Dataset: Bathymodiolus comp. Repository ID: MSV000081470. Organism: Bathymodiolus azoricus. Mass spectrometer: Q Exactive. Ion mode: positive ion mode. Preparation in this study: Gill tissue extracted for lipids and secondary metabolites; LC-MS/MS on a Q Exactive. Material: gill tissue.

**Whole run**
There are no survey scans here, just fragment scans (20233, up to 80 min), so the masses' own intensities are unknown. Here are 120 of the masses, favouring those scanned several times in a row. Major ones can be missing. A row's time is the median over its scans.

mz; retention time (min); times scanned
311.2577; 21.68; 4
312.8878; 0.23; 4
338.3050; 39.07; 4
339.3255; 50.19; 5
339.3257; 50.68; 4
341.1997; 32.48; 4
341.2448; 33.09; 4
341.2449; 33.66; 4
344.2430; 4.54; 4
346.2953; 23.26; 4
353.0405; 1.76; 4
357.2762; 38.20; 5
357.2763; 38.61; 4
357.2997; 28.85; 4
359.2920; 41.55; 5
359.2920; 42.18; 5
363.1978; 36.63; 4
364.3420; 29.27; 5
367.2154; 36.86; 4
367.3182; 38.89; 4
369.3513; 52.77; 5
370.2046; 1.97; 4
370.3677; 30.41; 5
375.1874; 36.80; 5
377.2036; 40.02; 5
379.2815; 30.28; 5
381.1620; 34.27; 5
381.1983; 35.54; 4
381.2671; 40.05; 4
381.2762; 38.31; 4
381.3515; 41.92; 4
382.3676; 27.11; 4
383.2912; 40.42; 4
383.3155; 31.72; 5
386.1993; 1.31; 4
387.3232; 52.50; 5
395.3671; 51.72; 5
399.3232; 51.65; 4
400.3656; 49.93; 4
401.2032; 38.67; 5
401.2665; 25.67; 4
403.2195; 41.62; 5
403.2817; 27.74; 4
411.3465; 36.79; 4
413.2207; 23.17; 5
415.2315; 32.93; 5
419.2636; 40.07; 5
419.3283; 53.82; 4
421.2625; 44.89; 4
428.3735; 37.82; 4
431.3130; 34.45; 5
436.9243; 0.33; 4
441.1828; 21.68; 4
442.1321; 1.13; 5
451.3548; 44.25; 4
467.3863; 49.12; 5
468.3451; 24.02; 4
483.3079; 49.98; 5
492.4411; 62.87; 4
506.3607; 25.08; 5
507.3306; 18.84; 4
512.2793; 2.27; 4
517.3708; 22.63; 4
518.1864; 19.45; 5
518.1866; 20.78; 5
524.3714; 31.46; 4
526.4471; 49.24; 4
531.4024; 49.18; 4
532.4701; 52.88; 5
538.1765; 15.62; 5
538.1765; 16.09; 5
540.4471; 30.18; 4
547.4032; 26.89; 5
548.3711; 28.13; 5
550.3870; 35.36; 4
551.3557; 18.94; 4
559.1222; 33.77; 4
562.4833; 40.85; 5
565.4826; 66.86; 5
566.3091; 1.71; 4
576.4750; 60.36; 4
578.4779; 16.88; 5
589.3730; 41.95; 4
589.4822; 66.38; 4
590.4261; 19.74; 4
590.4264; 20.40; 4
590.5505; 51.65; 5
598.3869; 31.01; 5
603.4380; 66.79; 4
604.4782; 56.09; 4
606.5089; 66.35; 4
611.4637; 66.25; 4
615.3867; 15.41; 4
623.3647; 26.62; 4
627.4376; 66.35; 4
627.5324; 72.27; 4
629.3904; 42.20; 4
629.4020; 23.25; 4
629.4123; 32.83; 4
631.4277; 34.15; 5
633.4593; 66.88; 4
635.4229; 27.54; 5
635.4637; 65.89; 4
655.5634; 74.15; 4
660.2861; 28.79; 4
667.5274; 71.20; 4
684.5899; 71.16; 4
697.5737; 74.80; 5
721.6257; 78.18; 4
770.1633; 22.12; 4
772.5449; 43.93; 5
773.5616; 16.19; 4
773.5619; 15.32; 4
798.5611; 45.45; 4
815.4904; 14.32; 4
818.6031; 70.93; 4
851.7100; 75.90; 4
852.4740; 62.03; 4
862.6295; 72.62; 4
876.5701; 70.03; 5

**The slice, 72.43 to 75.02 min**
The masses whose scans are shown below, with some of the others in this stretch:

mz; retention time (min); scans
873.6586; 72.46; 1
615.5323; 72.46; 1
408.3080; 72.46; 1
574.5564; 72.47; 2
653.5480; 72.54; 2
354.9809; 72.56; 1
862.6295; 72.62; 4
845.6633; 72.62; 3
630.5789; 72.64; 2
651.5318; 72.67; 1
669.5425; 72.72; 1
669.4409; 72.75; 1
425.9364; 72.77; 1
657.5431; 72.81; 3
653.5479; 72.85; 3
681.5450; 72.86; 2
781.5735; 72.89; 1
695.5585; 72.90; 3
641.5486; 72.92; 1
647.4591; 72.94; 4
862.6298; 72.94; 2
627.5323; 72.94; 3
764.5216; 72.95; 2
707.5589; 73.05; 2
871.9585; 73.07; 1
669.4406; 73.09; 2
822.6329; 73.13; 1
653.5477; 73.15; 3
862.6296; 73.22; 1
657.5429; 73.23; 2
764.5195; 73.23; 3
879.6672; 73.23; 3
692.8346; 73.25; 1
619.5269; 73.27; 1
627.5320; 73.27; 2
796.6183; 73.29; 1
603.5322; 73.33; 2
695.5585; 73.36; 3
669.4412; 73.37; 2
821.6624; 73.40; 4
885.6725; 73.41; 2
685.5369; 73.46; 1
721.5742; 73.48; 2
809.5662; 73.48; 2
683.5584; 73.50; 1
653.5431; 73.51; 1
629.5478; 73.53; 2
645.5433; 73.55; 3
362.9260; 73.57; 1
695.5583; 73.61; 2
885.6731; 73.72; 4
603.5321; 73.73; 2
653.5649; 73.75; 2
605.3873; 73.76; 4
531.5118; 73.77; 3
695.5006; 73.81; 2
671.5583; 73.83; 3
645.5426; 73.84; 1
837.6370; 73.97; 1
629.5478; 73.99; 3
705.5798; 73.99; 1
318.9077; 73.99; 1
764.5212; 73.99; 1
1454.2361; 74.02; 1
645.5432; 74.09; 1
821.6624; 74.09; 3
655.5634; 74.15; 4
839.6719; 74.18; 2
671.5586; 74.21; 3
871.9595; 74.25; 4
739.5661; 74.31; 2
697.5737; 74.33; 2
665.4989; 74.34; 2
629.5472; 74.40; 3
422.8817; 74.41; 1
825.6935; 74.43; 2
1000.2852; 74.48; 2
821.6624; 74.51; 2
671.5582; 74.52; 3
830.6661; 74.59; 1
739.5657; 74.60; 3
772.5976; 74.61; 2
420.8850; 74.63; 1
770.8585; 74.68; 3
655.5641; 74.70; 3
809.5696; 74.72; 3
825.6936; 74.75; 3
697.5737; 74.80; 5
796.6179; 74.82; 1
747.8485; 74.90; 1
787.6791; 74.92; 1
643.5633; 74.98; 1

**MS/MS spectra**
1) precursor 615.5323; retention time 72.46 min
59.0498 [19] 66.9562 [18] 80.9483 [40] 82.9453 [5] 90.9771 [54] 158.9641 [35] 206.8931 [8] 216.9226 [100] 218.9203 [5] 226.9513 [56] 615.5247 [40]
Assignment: Likely inorganic or metal-containing ion.

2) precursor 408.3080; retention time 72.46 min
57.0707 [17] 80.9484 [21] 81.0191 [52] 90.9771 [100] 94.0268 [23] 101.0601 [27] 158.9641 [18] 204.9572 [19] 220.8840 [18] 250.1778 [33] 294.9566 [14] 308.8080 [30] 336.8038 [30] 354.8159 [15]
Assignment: Fragments with one fitting formula: 101.0601 C5H9O2+.

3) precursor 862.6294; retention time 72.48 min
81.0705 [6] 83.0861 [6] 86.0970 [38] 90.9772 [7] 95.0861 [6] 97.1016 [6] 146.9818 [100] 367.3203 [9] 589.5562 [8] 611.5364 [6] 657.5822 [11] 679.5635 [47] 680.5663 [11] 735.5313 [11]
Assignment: Tentative composition C48H90NNaO8P+.
Peak assignments: 735.5313 = C41H77NaO7P+; 367.3203 = C21H44NaO3+; 146.9818 = C2H5NaO4P+; 97.1016 = C7H13+; 95.0861 = C7H11+; 86.0970 = C5H12N+; 83.0861 = C6H11+; 81.0705 = C6H9+

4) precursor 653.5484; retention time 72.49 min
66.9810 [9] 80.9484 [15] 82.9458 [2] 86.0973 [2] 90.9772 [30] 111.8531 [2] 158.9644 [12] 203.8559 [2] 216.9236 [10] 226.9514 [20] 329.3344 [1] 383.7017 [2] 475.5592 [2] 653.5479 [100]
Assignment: Likely inorganic or metal-containing ion.

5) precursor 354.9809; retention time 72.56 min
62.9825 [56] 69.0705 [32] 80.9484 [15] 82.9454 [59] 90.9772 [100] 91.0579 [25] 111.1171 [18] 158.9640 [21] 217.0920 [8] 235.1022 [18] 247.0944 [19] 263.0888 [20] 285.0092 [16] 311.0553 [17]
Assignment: Fragments with one fitting formula: 111.1171 C8H15+, 69.0705 C5H9+.

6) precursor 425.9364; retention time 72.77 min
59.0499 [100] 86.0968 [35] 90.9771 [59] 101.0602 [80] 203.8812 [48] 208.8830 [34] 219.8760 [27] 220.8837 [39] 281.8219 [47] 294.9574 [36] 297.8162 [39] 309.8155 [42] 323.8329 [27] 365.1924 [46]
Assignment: Likely inorganic or metal-containing ion.

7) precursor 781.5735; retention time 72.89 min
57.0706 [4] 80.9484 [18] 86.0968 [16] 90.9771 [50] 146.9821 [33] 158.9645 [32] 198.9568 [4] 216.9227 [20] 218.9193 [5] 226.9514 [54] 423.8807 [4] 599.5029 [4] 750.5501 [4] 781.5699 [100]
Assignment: Fragments with one fitting formula: 86.0968 C5H12N+, 57.0706 C4H9+.

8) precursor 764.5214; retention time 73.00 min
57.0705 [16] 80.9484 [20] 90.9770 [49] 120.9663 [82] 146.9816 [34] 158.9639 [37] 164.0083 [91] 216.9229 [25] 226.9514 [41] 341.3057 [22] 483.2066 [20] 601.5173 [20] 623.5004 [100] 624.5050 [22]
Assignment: Tentative composition C41H76NNaO8P+.

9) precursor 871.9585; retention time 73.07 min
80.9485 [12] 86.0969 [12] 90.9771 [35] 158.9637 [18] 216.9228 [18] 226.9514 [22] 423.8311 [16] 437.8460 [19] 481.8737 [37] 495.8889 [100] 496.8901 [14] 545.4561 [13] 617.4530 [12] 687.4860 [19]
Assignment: Fragments with one fitting formula: 86.0969 C5H12N+.

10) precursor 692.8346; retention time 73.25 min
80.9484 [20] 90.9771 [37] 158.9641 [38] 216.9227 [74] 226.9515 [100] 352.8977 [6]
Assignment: Likely inorganic or metal-containing ion.

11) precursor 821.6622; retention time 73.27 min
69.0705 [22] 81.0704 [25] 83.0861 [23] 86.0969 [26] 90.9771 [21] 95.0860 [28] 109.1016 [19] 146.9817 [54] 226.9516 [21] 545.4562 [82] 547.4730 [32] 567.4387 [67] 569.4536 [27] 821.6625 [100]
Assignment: Fragments with one fitting formula: 109.1016 C8H13+, 95.0860 C7H11+, 86.0969 C5H12N+, 83.0861 C6H11+, 81.0704 C6H9+, 69.0705 C5H9+.

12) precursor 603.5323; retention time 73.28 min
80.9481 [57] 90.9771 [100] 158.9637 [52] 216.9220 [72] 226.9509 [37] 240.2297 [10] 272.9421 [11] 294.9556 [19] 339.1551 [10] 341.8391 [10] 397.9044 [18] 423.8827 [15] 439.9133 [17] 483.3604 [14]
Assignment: Likely inorganic or metal-containing ion.

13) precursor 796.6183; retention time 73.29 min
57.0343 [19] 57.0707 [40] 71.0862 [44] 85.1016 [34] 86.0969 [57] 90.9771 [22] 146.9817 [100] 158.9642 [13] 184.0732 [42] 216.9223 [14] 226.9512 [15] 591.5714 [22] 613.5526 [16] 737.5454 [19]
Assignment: Neutral losses: C3H9N to 737.5454. Fragments with one fitting formula: 86.0969 C5H12N+, 85.1016 C6H13+, 71.0862 C5H11+.

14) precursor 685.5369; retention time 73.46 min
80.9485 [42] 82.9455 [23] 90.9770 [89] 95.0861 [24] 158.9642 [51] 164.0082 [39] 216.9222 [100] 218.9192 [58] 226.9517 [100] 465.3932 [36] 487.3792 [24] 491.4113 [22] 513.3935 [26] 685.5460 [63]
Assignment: Tentative composition C41H74NaO6+.

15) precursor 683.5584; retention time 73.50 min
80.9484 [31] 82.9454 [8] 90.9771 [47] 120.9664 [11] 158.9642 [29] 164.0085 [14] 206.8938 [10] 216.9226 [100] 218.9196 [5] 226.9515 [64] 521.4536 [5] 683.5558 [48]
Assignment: Likely inorganic or metal-containing ion.

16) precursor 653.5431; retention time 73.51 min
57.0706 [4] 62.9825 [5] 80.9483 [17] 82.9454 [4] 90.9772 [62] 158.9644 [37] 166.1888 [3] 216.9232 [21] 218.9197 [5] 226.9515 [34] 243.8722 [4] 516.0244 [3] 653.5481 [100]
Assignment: Likely inorganic or metal-containing ion.

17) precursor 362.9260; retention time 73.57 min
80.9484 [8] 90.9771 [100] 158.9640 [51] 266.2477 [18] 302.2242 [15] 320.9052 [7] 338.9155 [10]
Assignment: Likely salt cluster ion.

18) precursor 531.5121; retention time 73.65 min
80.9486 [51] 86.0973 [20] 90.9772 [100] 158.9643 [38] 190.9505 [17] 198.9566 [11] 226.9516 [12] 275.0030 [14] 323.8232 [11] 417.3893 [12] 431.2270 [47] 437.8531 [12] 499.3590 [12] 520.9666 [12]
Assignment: Likely inorganic or metal-containing ion.

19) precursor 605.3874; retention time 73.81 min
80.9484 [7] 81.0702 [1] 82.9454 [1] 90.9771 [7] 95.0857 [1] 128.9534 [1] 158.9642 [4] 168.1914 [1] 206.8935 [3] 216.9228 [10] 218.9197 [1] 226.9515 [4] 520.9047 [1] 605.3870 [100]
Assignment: Fragments with one fitting formula: 95.0857 C7H11+, 81.0702 C6H9+.

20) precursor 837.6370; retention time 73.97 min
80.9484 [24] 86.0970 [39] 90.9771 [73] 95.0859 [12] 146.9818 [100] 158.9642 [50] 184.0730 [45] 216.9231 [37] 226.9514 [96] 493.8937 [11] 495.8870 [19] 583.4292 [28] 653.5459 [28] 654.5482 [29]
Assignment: Fragments with one fitting formula: 95.0859 C7H11+, 86.0970 C5H12N+.

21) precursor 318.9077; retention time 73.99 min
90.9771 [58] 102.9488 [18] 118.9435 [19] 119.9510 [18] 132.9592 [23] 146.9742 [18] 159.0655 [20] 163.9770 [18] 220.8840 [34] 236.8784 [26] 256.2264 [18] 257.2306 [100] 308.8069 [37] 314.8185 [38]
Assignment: Likely inorganic or metal-containing ion.

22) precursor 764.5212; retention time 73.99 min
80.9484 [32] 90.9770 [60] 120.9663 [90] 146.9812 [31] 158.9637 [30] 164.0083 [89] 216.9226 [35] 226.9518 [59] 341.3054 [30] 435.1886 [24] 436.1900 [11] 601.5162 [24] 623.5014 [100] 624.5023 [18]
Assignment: C41H76NNaO8P+; most likely C41H76NO8P as [M+Na]+. No structure assigned.

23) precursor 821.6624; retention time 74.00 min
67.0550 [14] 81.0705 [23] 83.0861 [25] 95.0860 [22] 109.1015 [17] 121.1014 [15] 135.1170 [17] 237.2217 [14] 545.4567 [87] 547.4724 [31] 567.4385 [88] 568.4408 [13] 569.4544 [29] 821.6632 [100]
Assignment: Tentative composition C51H90NaO6+.
Peak assignments: 821.6632 = precursor; 569.4544 = C35H62NaO4+; 567.4385 = C35H60NaO4+; 237.2217 = C16H29O+; 135.1170 = C10H15+; 121.1014 = C9H13+; 109.1015 = C8H13+; 95.0860 = C7H11+; 83.0861 = C6H11+; 81.0705 = C6H9+; 67.0550 = C5H7+

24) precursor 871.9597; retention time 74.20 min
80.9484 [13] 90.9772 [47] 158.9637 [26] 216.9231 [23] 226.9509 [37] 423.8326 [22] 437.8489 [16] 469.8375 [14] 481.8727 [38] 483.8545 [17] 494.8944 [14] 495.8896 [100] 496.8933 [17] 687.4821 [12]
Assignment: Not annotated.

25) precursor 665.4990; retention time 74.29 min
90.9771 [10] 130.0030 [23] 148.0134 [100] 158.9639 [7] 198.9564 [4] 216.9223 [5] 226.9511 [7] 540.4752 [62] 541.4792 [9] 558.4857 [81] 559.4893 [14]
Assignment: Tentative composition C36H71N2NaO5P+. Another ion of the same compound would help confirm this.
Peak assignments: 540.4752 = C34H63NNaO2+; 148.0134 = C2H8NNaO3P+

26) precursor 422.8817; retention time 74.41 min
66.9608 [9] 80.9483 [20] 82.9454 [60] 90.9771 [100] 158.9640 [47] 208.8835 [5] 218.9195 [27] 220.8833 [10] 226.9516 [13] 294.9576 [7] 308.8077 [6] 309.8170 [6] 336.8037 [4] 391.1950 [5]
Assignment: Likely inorganic or metal-containing ion.

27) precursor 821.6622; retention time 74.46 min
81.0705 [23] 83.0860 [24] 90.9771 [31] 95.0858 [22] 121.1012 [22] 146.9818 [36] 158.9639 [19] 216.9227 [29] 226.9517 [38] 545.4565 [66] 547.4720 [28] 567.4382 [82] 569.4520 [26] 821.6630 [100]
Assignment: Fragments with one fitting formula: 121.1012 C9H13+, 95.0858 C7H11+, 83.0860 C6H11+, 81.0705 C6H9+.

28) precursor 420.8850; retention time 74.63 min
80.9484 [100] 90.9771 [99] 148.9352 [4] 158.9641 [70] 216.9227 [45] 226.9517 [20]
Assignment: Likely inorganic or metal-containing ion.

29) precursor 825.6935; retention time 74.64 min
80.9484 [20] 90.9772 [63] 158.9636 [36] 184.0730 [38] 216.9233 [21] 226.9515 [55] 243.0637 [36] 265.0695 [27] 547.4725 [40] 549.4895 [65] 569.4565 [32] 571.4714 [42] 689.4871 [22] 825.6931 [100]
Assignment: No confident match or formula.

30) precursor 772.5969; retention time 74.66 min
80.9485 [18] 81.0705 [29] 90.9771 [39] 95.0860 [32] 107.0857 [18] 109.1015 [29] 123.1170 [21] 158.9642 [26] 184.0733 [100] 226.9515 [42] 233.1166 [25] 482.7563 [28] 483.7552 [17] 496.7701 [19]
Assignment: Fragments with one fitting formula: 123.1170 C9H15+, 109.1015 C8H13+, 107.0857 C8H11+, 95.0860 C7H11+, 81.0705 C6H9+.

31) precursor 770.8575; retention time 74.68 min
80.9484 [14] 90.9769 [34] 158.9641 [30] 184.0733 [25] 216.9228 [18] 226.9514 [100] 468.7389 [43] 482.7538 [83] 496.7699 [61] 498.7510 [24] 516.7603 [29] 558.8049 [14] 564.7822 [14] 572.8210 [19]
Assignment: Unassigned.

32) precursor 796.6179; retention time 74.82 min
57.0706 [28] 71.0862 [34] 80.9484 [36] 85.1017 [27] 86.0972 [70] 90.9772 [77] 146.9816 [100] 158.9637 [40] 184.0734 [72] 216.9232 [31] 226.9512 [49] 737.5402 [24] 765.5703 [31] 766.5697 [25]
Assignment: Fragments with one fitting formula: 86.0972 C5H12N+, 85.1017 C6H13+, 71.0862 C5H11+, 57.0706 C4H9+.

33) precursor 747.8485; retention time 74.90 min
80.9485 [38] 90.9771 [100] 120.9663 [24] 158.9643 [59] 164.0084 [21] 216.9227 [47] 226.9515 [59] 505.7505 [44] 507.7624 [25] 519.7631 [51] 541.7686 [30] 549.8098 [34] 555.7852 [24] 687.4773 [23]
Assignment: Not annotated.

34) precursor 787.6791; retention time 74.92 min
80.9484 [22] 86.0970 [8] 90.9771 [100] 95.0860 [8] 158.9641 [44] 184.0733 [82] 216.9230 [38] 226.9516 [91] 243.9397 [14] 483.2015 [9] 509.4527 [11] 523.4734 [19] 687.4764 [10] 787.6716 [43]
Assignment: Fragments with one fitting formula: 95.0860 C7H11+, 86.0970 C5H12N+.

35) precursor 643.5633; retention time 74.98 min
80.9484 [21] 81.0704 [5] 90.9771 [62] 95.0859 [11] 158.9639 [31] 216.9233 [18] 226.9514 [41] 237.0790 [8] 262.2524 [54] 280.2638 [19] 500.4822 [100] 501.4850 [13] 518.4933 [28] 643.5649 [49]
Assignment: Fragments with one fitting formula: 95.0859 C7H11+, 81.0704 C6H9+.

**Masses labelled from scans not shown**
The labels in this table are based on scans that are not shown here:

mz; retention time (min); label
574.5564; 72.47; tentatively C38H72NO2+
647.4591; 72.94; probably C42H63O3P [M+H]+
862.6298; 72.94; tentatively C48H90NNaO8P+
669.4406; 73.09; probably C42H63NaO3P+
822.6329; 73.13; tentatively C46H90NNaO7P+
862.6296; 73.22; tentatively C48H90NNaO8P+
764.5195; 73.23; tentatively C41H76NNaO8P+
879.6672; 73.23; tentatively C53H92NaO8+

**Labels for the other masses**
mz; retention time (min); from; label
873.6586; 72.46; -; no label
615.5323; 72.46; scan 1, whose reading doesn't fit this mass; no label
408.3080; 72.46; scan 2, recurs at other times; no label (perhaps background, or a peak's tail)
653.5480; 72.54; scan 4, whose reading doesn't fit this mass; no label
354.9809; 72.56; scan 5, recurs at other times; no label (perhaps background, or a peak's tail)
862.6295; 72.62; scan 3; tentatively C48H90NNaO8P+
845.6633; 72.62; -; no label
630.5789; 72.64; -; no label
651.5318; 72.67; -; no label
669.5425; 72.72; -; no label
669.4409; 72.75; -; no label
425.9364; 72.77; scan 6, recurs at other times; probably an inorganic or metal-containing ion (perhaps background, or a peak's tail)
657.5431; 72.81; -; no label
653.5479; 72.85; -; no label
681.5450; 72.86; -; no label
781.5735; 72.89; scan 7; no label
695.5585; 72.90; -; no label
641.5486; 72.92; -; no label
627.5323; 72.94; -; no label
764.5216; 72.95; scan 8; tentatively C41H76NNaO8P+
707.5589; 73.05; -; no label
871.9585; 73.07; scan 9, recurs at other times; no label (perhaps background, or a peak's tail)
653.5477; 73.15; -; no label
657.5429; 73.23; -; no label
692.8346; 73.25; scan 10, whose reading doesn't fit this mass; no label
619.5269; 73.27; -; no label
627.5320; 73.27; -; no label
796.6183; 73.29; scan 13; no label
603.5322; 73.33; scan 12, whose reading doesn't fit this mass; no label
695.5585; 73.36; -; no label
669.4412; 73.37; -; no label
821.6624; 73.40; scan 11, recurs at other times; no label (perhaps background, or a peak's tail)
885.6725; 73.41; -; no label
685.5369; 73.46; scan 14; tentatively C41H74NaO6+
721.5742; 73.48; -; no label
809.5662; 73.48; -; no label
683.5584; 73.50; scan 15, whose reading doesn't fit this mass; no label
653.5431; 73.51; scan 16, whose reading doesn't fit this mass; no label
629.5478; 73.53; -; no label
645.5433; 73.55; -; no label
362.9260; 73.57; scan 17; probably a salt cluster ion
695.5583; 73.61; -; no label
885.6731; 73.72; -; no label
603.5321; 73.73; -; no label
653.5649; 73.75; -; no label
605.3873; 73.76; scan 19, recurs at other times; no label (perhaps background, or a peak's tail)
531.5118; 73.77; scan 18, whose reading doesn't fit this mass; no label
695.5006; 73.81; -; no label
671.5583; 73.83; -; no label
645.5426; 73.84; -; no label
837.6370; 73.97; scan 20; no label
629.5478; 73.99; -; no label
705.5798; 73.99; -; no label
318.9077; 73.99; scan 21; probably an inorganic or metal-containing ion
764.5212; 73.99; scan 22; probably C41H76NO8P [M+Na]+
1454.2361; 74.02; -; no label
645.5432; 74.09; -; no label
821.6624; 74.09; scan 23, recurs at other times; tentatively C51H90NaO6+ (perhaps background, or a peak's tail)
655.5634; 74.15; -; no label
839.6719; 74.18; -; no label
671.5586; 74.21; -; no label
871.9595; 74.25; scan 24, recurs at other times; no label (perhaps background, or a peak's tail)
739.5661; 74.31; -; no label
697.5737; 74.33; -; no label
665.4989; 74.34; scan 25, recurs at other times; tentatively C36H71N2NaO5P+ (perhaps background, or a peak's tail)
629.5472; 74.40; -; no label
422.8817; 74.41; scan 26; probably an inorganic or metal-containing ion
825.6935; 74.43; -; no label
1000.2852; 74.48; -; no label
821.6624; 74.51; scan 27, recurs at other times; no label (perhaps background, or a peak's tail)
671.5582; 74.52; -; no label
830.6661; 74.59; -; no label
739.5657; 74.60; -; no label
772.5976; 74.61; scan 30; no label
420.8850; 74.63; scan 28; probably an inorganic or metal-containing ion
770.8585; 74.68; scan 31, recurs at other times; no label (perhaps background, or a peak's tail)
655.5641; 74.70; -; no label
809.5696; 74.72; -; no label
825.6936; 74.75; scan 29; no label
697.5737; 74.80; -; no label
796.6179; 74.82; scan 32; no label
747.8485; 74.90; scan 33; no label
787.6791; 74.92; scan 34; no label
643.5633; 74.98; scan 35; no label